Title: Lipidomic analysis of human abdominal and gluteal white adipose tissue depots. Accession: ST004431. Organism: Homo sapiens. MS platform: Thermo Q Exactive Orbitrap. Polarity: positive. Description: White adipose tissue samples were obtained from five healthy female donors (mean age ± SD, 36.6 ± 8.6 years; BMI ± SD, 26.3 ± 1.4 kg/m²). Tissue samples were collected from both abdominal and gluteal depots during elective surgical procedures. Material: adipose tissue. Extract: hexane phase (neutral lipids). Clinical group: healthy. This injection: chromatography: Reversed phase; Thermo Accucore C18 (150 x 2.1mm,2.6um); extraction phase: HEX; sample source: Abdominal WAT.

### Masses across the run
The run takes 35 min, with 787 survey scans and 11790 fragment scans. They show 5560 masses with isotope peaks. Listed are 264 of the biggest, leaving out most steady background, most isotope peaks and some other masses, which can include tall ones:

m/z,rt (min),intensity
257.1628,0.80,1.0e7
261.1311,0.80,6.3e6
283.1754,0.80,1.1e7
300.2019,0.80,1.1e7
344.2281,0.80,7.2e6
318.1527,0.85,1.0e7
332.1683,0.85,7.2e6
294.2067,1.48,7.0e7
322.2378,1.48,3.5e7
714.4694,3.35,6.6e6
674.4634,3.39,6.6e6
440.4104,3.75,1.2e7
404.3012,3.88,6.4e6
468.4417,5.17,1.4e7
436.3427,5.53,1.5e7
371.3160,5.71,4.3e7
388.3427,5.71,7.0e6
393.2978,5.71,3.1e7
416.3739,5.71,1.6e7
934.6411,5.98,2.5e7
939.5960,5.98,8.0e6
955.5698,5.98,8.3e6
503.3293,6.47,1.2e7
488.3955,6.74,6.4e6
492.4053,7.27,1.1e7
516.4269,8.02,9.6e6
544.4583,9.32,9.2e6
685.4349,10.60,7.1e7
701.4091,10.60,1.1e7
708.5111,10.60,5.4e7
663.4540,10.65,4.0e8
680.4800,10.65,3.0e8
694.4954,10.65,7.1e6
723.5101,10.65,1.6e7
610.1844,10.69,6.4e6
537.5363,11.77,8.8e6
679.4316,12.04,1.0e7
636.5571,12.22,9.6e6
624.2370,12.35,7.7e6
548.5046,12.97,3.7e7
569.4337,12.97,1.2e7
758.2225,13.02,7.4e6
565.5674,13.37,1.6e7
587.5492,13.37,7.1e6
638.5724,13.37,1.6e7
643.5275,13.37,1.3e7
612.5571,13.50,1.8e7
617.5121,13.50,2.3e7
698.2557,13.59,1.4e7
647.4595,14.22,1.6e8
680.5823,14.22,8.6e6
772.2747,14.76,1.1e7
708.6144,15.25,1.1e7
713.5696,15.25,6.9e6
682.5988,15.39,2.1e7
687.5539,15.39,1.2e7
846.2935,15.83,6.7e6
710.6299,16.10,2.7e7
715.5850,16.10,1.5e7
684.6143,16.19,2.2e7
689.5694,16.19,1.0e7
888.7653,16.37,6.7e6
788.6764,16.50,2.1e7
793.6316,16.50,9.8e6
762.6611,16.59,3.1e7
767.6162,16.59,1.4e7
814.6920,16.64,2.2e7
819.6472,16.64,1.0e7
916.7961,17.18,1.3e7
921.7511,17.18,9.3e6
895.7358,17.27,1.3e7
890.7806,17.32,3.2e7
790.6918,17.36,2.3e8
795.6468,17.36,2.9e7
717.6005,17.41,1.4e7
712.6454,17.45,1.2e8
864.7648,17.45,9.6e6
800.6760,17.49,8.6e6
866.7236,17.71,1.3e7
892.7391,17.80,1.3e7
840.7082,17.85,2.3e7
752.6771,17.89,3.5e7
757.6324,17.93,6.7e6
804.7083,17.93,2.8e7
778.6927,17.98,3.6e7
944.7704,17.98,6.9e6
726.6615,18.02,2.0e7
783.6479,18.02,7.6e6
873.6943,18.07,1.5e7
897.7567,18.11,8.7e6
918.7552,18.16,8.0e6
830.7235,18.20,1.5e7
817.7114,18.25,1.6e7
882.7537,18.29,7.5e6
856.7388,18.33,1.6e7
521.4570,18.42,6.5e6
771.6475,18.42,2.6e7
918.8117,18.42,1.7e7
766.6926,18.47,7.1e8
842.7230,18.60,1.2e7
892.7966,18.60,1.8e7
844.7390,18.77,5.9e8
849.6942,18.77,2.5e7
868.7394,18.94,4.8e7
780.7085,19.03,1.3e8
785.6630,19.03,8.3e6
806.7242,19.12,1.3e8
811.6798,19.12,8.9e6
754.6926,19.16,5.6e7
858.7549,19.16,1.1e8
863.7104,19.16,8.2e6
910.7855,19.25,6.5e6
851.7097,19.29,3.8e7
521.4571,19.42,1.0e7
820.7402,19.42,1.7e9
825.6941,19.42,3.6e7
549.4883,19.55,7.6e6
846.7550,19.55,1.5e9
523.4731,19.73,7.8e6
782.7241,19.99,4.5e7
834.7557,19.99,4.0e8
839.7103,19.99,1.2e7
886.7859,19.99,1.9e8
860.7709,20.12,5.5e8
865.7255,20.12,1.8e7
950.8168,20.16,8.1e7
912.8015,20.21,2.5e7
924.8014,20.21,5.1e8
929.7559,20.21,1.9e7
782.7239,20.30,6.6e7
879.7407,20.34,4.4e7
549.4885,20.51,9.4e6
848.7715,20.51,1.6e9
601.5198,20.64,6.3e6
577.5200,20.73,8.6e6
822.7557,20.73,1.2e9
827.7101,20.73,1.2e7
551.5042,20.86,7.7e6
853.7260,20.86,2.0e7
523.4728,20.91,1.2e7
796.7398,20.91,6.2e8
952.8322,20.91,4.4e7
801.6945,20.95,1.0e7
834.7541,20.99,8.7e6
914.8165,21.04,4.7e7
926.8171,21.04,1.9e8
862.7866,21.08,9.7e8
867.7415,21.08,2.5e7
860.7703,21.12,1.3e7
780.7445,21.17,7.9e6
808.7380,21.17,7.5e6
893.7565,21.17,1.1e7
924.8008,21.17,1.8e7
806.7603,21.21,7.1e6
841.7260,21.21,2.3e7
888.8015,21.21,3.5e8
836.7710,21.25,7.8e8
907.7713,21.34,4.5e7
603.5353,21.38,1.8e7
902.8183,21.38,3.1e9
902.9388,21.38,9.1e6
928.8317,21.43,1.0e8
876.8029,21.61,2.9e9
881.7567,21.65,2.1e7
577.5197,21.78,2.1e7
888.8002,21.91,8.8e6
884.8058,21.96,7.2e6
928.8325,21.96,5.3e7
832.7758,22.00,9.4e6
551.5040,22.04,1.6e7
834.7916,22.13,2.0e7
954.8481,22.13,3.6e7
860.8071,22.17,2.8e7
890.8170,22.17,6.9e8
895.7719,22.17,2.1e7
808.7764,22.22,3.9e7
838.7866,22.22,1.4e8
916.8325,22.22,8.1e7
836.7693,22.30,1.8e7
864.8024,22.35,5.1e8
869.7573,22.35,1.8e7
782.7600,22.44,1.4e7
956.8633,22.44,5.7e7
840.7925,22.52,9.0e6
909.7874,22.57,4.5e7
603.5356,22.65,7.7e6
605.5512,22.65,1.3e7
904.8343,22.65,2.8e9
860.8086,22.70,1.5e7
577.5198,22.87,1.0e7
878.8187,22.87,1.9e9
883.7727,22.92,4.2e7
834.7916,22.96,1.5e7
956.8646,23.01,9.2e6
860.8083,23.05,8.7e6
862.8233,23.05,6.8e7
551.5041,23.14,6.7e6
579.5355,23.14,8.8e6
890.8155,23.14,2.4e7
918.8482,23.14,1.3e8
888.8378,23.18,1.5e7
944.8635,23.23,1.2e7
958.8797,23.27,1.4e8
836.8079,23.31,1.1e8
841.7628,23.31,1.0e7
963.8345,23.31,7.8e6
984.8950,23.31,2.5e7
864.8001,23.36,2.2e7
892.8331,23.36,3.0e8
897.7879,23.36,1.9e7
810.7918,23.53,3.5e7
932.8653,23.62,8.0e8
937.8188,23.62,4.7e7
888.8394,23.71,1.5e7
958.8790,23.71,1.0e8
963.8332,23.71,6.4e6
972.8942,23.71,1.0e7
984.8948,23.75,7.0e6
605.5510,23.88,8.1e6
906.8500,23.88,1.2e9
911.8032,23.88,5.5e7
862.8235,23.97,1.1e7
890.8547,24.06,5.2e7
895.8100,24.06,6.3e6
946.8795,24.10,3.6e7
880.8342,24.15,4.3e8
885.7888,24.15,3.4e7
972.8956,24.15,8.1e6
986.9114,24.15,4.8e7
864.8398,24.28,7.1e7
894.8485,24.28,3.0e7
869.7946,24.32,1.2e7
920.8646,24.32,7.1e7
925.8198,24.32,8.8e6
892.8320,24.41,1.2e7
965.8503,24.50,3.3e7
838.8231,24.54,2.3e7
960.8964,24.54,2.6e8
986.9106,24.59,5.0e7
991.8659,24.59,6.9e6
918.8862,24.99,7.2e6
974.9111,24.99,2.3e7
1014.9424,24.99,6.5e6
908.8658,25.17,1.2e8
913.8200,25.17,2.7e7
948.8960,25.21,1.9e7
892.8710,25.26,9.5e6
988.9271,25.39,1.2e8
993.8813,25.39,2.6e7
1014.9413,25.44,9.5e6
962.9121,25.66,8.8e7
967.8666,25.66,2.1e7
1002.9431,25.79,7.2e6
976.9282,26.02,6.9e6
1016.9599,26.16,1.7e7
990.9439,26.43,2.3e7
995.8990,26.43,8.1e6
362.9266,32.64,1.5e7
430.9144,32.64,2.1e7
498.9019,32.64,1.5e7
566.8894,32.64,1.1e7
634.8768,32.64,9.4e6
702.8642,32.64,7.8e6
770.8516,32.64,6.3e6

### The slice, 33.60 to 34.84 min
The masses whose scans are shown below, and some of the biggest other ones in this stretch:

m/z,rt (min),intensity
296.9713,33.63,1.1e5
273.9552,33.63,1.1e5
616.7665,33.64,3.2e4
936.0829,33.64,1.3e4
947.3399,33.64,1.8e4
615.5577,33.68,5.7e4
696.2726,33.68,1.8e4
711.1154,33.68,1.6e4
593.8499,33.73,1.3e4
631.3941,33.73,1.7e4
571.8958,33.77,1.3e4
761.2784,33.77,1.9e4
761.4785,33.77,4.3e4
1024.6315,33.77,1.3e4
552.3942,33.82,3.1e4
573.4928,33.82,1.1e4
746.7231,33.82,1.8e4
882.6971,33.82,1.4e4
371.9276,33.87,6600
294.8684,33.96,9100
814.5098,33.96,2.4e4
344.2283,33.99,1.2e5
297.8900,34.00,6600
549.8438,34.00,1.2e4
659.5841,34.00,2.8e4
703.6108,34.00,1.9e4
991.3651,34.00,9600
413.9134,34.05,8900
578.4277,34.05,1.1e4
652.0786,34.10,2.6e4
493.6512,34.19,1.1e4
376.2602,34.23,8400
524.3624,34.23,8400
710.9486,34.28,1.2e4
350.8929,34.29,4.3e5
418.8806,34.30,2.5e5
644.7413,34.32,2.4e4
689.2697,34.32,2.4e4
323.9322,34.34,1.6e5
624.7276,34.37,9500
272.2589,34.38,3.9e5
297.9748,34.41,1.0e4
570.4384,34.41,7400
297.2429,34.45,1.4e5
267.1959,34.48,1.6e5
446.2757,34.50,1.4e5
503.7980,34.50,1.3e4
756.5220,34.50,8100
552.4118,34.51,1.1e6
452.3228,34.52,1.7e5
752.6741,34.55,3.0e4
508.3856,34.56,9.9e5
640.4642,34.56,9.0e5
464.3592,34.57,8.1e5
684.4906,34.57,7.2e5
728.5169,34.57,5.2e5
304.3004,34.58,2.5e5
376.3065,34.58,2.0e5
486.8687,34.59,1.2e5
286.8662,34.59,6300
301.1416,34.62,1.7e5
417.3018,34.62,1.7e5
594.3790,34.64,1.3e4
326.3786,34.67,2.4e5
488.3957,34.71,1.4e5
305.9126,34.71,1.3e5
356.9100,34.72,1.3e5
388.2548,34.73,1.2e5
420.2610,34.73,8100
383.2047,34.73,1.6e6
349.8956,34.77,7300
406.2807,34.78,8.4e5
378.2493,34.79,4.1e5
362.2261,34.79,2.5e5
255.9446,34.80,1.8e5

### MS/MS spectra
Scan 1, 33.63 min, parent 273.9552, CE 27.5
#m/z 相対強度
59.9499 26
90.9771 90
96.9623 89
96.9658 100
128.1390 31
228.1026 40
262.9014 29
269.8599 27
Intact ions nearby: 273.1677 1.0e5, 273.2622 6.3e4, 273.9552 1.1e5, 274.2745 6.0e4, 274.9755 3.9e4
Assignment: Likely inorganic or metal-containing ion. (p = 0.65) The spectrum may be mixed.

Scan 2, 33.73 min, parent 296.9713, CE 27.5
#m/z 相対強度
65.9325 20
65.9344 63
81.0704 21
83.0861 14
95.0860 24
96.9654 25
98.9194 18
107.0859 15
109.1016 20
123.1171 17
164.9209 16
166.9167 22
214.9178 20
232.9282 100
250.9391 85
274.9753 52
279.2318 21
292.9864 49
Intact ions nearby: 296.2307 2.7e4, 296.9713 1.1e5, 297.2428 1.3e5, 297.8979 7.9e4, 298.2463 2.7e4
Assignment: Fragments with one fitting formula: 95.0860 C7H11+, 83.0861 C6H11+, 81.0704 C6H9+. The spectrum may be mixed.

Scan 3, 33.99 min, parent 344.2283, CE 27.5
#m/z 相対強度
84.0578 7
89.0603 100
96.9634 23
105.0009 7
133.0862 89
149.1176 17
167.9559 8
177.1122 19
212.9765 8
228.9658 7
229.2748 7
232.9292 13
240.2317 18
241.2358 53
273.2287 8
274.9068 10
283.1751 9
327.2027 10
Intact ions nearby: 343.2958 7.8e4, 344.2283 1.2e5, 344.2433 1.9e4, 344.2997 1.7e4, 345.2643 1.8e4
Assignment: Losses from the precursor: NH3 to 327.2027. Fragments: 177.1122 C8H17O4+, 133.0862 C6H13O3+, 89.0603 C4H9O2+. Tentatively heptaethylene glycol, OCCOCCOCCOCCOCCOCCOCCO (C14H30O8, [M+NH4]+). (p = 0.60). Class: Organooxygen compounds.
Candidates for C14H30O8 [M+NH4]+, with the chance of each: heptaethylene glycol, OCCOCCOCCOCCOCCOCCOCCO 0.60; not listed 0.40

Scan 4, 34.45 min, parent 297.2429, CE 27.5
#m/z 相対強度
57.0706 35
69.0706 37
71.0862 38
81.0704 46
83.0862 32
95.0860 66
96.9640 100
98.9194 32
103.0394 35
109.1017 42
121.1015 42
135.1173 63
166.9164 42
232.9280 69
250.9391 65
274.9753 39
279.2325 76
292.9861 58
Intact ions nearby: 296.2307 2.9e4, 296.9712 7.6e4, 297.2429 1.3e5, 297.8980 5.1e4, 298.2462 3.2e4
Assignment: Losses from the precursor: H2O to 279.2325. Fragment formulas: 279.2325 C18H31O2+, 95.0860 C7H11+, 81.0704 C6H9+. The ion is C18H33O3+. (p = 0.99) The spectrum may be mixed.

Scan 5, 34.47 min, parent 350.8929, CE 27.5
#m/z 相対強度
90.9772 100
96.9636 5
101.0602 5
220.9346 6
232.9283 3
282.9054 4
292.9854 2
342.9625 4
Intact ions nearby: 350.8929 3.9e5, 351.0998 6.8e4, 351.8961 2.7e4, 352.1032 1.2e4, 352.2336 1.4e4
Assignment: Likely inorganic or metal-containing ion. (p = 0.80)

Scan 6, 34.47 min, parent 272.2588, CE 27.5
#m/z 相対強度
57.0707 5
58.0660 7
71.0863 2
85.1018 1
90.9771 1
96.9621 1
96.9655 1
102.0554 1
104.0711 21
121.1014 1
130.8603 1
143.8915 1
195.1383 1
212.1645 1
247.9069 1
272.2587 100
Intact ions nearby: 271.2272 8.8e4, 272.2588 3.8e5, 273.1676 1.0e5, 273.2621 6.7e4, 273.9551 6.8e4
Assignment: Assigned ions: 104.0711 C4H10NO2+, 71.0863 C5H11+, 58.0660 C3H8N+, 57.0707 C4H9+. [M+H]+ of C16H33NO2; a weak lead is 2-(Dodecyldimethylammonio)acetate, CCCCCCCCCCCC[N+](C)(C)CC(=O)[O-] or something close to it. (p = 0.68) Class: Carboxylic acids and derivatives.

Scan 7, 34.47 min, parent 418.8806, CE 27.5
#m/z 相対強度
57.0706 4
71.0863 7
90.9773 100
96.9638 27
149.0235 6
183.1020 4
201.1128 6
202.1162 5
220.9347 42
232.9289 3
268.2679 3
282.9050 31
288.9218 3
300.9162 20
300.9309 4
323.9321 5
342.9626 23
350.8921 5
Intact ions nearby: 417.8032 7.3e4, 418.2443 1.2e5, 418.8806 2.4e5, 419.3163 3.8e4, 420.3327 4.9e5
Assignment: Likely inorganic or metal-containing ion. (p = 0.80)

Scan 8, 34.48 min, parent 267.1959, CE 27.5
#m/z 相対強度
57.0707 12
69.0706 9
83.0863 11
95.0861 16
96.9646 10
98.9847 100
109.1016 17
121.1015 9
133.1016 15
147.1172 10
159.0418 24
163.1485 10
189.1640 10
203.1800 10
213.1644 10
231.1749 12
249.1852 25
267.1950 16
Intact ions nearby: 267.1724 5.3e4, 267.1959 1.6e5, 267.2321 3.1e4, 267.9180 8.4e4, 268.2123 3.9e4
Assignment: Losses from the precursor: H2O to 249.1852, 2 H2O to 231.1749, CH2O2 + H2O to 203.1800. Fragments: 249.1852 C16H25O2+, 133.1016 C10H13+, 109.1016 C8H13+, 95.0861 C7H11+. The ion is C16H27O3+.

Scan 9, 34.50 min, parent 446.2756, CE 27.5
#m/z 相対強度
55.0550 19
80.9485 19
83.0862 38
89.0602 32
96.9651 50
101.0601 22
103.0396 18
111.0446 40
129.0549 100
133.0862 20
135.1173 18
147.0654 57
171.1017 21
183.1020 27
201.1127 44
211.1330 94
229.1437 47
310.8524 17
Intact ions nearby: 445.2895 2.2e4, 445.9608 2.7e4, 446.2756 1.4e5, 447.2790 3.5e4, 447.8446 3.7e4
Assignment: Fragments: 211.1330 C12H19O3+, 147.0654 C6H11O4+, 129.0549 C6H9O3+. C22H40NO8+; most likely C22H36O8 as [M+NH4]+. No structure assigned. (p = 0.78).
Candidates for C22H36O8 [M+NH4]+, with the chance of each: O=C1CCCCC(=O)OCCCCOC(=O)CCCCC(=O)OCCCCCCO1 (in silico) 0.10; CC1(C)COC(=O)CCCCC(=O)OCC(C)(C)COC(=O)CCCCC(=O)OC1 0.06; not listed 0.84

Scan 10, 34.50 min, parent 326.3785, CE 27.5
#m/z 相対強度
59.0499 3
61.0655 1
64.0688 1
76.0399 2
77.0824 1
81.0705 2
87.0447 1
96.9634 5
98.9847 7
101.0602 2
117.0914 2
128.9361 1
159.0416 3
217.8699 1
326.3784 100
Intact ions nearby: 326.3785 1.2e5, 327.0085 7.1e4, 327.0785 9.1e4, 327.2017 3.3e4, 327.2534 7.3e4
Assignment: Fragments with one fitting formula: 117.0914 C6H13O2+, 101.0602 C5H9O2+, 81.0705 C6H9+, 76.0399 C2H6NO2+, 59.0499 C3H7O+.

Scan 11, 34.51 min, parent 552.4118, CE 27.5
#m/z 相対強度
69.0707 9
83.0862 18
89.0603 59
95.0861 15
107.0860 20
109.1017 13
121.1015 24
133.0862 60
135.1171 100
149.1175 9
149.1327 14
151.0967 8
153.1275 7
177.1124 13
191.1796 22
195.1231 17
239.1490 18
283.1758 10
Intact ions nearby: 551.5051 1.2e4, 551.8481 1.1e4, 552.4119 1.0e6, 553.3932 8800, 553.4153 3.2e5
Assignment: Assigned product ions: 191.1796 C14H23+, 133.0862 C6H13O3+, 107.0860 C8H11+, 89.0603 C4H9O2+. Ion formula probably C28H58NO9+. (p = 0.64)

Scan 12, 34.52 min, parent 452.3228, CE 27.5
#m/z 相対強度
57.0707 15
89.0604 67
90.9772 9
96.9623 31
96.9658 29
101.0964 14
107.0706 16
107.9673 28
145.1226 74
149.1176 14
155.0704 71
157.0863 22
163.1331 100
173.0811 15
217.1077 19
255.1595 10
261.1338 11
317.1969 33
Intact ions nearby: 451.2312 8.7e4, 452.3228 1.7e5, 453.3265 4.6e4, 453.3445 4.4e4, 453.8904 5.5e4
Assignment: Fragment formulas: 163.1331 C8H19O3+, 145.1226 C8H17O2+. Tentatively Bis[2-(2-butoxyethoxy)ethyl] hexandioate, CCCCOCCOCCOC(=O)CCCCC(=O)OCCOCCOCCCC (C22H42O8, [M+NH4]+). (p = 0.70).
Candidates for C22H42O8 [M+NH4]+, with the chance of each: Bis[2-(2-butoxyethoxy)ethyl] hexandioate, CCCCOCCOCCOC(=O)CCCCC(=O)OCCOCCOCCCC 0.70; not listed 0.30

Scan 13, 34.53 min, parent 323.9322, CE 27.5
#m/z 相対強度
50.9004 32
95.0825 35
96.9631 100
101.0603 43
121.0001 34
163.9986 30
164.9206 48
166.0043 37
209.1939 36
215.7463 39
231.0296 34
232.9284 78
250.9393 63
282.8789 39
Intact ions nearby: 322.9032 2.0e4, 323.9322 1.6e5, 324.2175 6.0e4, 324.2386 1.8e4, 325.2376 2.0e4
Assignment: Likely inorganic or metal-containing ion. A better scan would help confirm this. (p = 0.78)

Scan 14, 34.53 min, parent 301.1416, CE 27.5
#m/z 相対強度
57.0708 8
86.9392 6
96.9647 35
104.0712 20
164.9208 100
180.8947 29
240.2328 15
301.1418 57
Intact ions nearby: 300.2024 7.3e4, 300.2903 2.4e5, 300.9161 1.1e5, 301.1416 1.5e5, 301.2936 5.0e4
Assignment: The ion is C16H22NaO4+. Another ion of the same compound would help confirm this. The spectrum may be mixed.

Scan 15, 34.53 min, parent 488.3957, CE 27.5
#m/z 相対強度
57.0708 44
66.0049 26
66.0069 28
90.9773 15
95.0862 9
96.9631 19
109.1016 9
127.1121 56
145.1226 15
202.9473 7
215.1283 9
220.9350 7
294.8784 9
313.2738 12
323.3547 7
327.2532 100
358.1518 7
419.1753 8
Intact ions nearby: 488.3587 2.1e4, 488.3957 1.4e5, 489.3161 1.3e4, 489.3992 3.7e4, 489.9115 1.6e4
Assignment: Ion formula probably C27H54NO6+.

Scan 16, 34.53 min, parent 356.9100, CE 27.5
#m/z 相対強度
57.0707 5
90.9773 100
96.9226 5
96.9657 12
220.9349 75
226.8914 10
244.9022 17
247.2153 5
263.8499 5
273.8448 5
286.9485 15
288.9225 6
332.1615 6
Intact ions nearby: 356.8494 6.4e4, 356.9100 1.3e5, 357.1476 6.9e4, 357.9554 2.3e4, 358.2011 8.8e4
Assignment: Likely inorganic or metal-containing ion. A better scan would help confirm this. (p = 0.78) The spectrum may be mixed.

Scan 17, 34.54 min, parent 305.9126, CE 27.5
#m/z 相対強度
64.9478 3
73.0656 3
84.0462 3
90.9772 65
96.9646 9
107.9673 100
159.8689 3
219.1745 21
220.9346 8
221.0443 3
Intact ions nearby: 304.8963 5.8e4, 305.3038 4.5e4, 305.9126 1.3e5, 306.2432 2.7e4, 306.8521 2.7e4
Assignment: Likely inorganic or metal-containing ion. (p = 0.80)

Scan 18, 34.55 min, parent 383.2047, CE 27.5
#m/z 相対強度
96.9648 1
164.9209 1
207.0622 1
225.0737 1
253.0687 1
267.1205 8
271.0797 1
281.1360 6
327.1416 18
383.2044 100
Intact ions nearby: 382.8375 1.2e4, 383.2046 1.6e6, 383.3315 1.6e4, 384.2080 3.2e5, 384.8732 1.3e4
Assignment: Peaks explained: 327.1416 C14H24NaO7+, 267.1205 C12H20NaO5+. [M+Na]+ of C18H32O7, probably Tributyl citrate, CCCCOC(=O)CC(O)(CC(=O)OCCCC)C(=O)OCCCC. (p = 0.89). Class: Carboxylic acids and derivatives.
Candidates for C18H32O7 [M+Na]+, with the chance of each: Tributyl citrate, CCCCOC(=O)CC(O)(CC(=O)OCCCC)C(=O)OCCCC 0.89; tris(2-methylpropyl) 2-hydroxypropane-1,2,3-tricarboxylate, CC(C)COC(=O)CC(O)(CC(=O)OCC(C)C)C(=O)OCC(C)C 0.06; not listed 0.05

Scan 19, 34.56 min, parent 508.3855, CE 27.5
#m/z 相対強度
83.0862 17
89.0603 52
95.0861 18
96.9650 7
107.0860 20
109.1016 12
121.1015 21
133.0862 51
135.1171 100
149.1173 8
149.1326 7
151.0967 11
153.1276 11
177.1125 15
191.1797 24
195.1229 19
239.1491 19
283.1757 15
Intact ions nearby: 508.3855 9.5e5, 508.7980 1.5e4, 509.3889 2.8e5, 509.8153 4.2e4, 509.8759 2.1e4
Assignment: Assigned product ions: 191.1797 C14H23+, 133.0862 C6H13O3+, 107.0860 C8H11+, 89.0603 C4H9O2+. C26H54NO8+; most likely C26H50O8 as [M+NH4]+. No structure assigned. (p = 0.78)

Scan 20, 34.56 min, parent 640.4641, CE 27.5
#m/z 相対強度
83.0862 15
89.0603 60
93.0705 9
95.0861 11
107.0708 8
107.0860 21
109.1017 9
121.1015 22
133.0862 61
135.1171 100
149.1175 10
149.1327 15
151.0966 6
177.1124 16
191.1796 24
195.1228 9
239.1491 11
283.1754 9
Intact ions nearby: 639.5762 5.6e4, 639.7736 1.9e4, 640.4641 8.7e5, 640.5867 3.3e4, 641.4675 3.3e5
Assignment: Ion formula probably C32H66NO11+. This spectrum alone may not be enough to confirm it. (p = 0.79)

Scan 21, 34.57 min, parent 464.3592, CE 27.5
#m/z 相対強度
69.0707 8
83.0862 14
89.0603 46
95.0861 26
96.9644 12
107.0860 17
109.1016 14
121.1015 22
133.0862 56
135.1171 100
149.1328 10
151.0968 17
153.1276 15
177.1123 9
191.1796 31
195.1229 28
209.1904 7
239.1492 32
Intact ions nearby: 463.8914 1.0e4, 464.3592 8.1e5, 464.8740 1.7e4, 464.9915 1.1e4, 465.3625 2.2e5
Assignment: Ranked ion formulas (unconfirmed): C24H50NO7+, score 0.83. The first would be C24H46O7 as [M+NH4]+. Assuming C24H50NO7+: peaks explained: 239.1492 C10H23O6+, 191.1796 C14H23+.

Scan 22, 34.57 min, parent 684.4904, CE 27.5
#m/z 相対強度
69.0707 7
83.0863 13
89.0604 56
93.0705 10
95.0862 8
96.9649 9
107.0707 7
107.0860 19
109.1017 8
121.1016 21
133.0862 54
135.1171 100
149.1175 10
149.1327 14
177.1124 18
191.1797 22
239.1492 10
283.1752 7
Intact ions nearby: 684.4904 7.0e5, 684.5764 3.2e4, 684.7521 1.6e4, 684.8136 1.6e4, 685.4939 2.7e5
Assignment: Assigned product ions: 191.1797 C14H23+, 177.1124 C8H17O4+, 149.1327 C11H17+, 133.0862 C6H13O3+, 107.0860 C8H11+, 89.0604 C4H9O2+. C34H70NO12+; most likely C34H66O12 as [M+NH4]+. No structure assigned. (p = 0.70).
Candidates for C34H66O12 [M+NH4]+, with the chance of each: CC(C)CC(C)(C#CC(C)(CC(C)C)OCCOCCOCCOCCOCCO)OCCOCCOCCOCCOCCO 0.21; not listed 0.79

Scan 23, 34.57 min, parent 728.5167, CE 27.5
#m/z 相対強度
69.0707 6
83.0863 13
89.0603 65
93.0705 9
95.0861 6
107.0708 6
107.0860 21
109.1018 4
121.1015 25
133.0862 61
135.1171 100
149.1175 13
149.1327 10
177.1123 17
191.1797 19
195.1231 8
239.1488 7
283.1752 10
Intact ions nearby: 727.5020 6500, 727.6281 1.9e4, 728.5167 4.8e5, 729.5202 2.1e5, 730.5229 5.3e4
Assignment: Ion formula probably C36H74NO13+. This spectrum alone may not be enough to confirm it. (p = 0.81).
Candidates for C36H70O13 [M+NH4]+, with the chance of each: CCCCCCCCCC(=O)OCCOCCOCCOCCOCCOCCOCCOCCOCCOCCOC(=O)CCCCC 0.12; CCCCC(CC)C(=O)OCCOCCOCCOCCOCCOCCOCCOCCOCCOCCOC(=O)C(CC)CCCC 0.08; CCCCCCCC(=O)OCCOCCOCCOCCOCCOCCOCCOCCOCCOCCOC(=O)C(CC)CCCC 0.04; not listed 0.76

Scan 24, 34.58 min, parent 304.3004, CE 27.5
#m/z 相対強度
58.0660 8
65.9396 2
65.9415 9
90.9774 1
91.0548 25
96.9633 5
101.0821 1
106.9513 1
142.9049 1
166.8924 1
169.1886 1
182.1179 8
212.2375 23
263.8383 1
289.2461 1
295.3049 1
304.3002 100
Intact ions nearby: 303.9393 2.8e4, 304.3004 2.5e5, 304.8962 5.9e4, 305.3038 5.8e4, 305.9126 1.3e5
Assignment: [M]+ of C21H38N; a weak lead is Benzododecinium, CCCCCCCCCCCC[N+](C)(C)Cc1ccccc1 or something close to it. This spectrum alone may not be enough to confirm it. (p = 0.60)

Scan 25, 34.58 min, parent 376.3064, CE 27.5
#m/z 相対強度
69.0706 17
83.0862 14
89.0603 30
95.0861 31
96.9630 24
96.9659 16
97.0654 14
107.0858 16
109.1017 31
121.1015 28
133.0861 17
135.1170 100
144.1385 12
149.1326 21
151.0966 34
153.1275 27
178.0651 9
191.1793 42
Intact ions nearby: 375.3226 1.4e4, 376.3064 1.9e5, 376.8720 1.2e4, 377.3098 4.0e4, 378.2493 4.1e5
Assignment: Fragments: 191.1793 C14H23+, 151.0966 C6H15O4+. Ion formula probably C20H42NO5+. (p = 0.67)

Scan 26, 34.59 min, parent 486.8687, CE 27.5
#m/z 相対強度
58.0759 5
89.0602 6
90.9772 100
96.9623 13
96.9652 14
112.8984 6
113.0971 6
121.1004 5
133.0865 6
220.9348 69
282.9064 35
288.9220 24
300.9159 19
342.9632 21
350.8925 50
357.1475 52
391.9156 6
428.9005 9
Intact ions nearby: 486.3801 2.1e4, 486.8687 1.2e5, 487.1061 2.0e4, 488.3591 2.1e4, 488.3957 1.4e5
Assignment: Likely inorganic or metal-containing ion. (p = 0.80)

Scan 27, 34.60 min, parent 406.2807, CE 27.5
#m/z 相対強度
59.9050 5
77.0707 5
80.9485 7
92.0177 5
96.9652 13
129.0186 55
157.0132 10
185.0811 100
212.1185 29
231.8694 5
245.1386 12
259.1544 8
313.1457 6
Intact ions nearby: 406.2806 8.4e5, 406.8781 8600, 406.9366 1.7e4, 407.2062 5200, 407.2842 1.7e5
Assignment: Peaks explained: 245.1386 C12H21O5+, 185.0811 C9H13O4+, 157.0132 C6H5O5+, 129.0186 C5H5O4+. [M+NH4]+ of C20H36O7; a weak lead is CCCCCCOC(=O)C(O)(CC(=O)OCCCC)CC(=O)OCCCC or something close to it. (p = 0.52). Class: Carboxylic acids and derivatives.
Candidates for C20H36O7 [M+NH4]+, with the chance of each: CCCCCCOC(=O)C(O)(CC(=O)OCCCC)CC(=O)OCCCC 0.24; CCCCCCOC(=O)CC(O)(CC(=O)OCCCC)C(=O)OCCCC (in silico) 0.07; not listed 0.69

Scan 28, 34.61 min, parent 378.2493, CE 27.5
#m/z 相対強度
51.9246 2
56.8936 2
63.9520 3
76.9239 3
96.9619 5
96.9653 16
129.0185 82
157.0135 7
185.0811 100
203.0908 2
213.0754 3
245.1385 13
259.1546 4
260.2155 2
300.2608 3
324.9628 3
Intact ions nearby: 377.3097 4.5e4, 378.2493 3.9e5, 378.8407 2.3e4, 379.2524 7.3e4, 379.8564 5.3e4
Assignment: Peaks explained: 245.1385 C12H21O5+, 185.0811 C9H13O4+, 157.0135 C6H5O5+, 129.0185 C5H5O4+. [M+NH4]+ of C18H32O7, probably Tributyl citrate, CCCCOC(=O)CC(O)(CC(=O)OCCCC)C(=O)OCCCC. (p = 0.71). Class: Carboxylic acids and derivatives.
Candidates for C18H32O7 [M+NH4]+, with the chance of each: Tributyl citrate, CCCCOC(=O)CC(O)(CC(=O)OCCCC)C(=O)OCCCC 0.71; tris(2-methylpropyl) 2-hydroxypropane-1,2,3-tricarboxylate, CC(C)COC(=O)CC(O)(CC(=O)OCC(C)C)C(=O)OCC(C)C 0.05; dibutyl 2-(1-butylperoxyethenyl)-2-hydroxybutanedioate, C=C(OOCCCC)C(O)(CC(=O)OCCCC)C(=O)OCCCC 0.03; not listed 0.21

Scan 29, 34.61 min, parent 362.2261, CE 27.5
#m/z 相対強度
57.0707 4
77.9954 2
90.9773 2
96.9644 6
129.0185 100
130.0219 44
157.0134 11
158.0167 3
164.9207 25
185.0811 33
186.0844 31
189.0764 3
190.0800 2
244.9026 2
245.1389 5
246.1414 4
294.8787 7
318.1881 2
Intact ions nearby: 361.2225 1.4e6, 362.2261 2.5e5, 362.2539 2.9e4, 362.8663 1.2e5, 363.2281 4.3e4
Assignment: [M+H]+ of C18H32O7, probably Tributyl citrate, CCCCOC(=O)CC(O)(CC(=O)OCCCC)C(=O)OCCCC. (p = 0.77) Class: Carboxylic acids and derivatives. What was isolated is the M+1 isotope of that ion.

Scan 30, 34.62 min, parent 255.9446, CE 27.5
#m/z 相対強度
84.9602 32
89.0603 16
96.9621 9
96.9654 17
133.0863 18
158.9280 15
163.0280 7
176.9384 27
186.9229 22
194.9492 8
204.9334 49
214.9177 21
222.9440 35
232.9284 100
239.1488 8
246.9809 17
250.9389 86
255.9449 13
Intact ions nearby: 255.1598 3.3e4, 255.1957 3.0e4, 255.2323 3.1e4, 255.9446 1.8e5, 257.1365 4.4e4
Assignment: Likely inorganic or metal-containing ion. (p = 0.80)

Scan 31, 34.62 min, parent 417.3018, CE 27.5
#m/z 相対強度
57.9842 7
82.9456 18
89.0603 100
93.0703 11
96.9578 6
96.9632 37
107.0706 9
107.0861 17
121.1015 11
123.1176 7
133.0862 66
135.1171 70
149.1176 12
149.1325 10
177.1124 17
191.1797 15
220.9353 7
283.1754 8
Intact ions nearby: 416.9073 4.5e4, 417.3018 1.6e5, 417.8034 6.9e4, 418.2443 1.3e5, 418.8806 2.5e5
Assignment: Fragments with one fitting formula: 149.1176 C7H17O3+, 133.0862 C6H13O3+, 107.0861 C8H11+, 93.0703 C7H9+, 89.0603 C4H9O2+.

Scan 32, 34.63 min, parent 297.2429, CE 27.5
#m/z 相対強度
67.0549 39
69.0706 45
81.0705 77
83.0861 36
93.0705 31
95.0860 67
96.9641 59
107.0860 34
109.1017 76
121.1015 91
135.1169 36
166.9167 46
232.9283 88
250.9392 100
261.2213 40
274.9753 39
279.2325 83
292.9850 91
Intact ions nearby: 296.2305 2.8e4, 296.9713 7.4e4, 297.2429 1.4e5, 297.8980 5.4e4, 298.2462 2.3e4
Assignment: Losses from the precursor: H2O to 279.2325. Fragment formulas: 279.2325 C18H31O2+, 109.1017 C8H13+, 95.0860 C7H11+, 81.0705 C6H9+. The ion is C18H33O3+. (p = 1.00) The spectrum may be mixed.

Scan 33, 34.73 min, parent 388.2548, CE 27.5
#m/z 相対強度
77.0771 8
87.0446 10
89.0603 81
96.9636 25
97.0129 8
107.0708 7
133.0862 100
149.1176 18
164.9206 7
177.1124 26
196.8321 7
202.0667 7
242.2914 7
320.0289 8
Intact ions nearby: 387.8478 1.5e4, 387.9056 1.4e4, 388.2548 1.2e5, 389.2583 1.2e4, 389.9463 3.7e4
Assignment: Fragments: 177.1124 C8H17O4+, 133.0862 C6H13O3+, 89.0603 C4H9O2+. [M+NH4]+ of C16H34O9, probably Octaethylene glycol, OCCOCCOCCOCCOCCOCCOCCOCCO. (p = 0.87). Class: Organooxygen compounds.
Candidates for C16H34O9 [M+NH4]+, with the chance of each: Octaethylene glycol, OCCOCCOCCOCCOCCOCCOCCOCCO 0.87; not listed 0.13

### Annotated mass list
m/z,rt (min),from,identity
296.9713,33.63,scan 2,not assigned
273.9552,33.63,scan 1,probably an inorganic or metal-containing ion
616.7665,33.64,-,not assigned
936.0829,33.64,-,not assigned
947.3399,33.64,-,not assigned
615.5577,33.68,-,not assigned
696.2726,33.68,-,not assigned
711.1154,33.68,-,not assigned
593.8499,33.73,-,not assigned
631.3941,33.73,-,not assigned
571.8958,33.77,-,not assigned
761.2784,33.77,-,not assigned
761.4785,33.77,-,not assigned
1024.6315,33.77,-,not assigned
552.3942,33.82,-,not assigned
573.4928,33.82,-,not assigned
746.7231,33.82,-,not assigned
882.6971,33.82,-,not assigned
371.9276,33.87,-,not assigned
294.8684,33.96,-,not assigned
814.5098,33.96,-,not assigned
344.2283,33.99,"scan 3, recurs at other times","tentatively heptaethylene glycol, C14H30O8 [M+NH4]+, usually a lab contaminant (perhaps background, or a peak's tail)"
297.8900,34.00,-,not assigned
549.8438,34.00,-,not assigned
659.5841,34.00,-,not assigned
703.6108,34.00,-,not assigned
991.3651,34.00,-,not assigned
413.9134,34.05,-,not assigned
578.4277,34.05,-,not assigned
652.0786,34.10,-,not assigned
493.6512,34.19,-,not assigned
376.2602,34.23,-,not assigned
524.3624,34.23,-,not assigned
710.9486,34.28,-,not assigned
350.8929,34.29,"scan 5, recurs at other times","probably an inorganic or metal-containing ion (perhaps background, or a peak's tail)"
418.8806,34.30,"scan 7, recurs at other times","probably an inorganic or metal-containing ion (perhaps background, or a peak's tail)"
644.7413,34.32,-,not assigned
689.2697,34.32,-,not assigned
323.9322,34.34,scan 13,probably an inorganic or metal-containing ion
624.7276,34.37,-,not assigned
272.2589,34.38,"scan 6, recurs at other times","tentatively 2-(Dodecyldimethylammonio)acetate or an isomer, C16H33NO2 [M+H]+, usually a lab contaminant (perhaps background, or a peak's tail)"
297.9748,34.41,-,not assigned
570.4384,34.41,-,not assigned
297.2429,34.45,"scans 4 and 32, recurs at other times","C18H33O3+ (the spectrum may be mixed) (perhaps background, or a peak's tail)"
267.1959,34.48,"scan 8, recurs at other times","probably C16H27O3+ (perhaps background, or a peak's tail)"
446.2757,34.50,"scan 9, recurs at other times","probably C22H36O8 [M+NH4]+ (perhaps background, or a peak's tail)"
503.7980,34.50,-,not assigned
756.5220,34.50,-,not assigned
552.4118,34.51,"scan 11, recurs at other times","tentatively C28H58NO9+ (perhaps background, or a peak's tail)"
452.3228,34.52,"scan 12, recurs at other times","tentatively Bis[2-(2-butoxyethoxy)ethyl] hexandioate, C22H42O8 [M+NH4]+, usually a lab contaminant (perhaps background, or a peak's tail)"
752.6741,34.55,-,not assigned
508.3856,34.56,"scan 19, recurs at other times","probably C26H50O8 [M+NH4]+ (perhaps background, or a peak's tail)"
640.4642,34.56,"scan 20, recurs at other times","tentatively C32H66NO11+ (perhaps background, or a peak's tail)"
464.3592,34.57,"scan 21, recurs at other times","not assigned (perhaps background, or a peak's tail)"
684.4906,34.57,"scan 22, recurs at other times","probably C34H66O12 [M+NH4]+ (perhaps background, or a peak's tail)"
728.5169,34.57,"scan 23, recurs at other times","tentatively C36H74NO13+ (perhaps background, or a peak's tail)"
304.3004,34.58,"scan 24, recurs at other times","tentatively Benzododecinium or an isomer, C21H38N [M]+, usually a lab contaminant (perhaps background, or a peak's tail)"
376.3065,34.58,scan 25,tentatively C20H42NO5+
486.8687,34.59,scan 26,probably an inorganic or metal-containing ion
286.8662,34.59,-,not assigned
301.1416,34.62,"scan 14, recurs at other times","probably C16H22NaO4+ (the spectrum may be mixed) (perhaps background, or a peak's tail)"
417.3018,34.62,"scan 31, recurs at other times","not assigned (perhaps background, or a peak's tail)"
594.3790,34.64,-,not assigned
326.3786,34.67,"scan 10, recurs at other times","not assigned (perhaps background, or a peak's tail)"
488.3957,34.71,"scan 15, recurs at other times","tentatively C27H54NO6+ (perhaps background, or a peak's tail)"
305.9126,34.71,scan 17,probably an inorganic or metal-containing ion
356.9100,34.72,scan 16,probably an inorganic or metal-containing ion
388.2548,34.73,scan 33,"likely Octaethylene glycol, C16H34O9 [M+NH4]+, usually a lab contaminant"
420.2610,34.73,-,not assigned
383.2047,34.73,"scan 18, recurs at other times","likely Tributyl citrate, C18H32O7 [M+Na]+, usually a lab contaminant (perhaps background, or a peak's tail)"
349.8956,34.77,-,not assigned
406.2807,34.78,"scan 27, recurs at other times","tentatively CCCCCCOC(=O)C(O)(CC(=O)OCCCC)CC(=O)OCCCC or an isomer, C20H36O7 [M+NH4]+, usually a lab contaminant (perhaps background, or a peak's tail)"
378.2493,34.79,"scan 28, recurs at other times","likely Tributyl citrate, C18H32O7 [M+NH4]+, usually a lab contaminant (perhaps background, or a peak's tail)"
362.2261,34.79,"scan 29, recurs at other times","perhaps an isotope peak of C18H33O7+ (perhaps background, or a peak's tail)"
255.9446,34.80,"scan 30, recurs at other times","probably an inorganic or metal-containing ion (perhaps background, or a peak's tail)"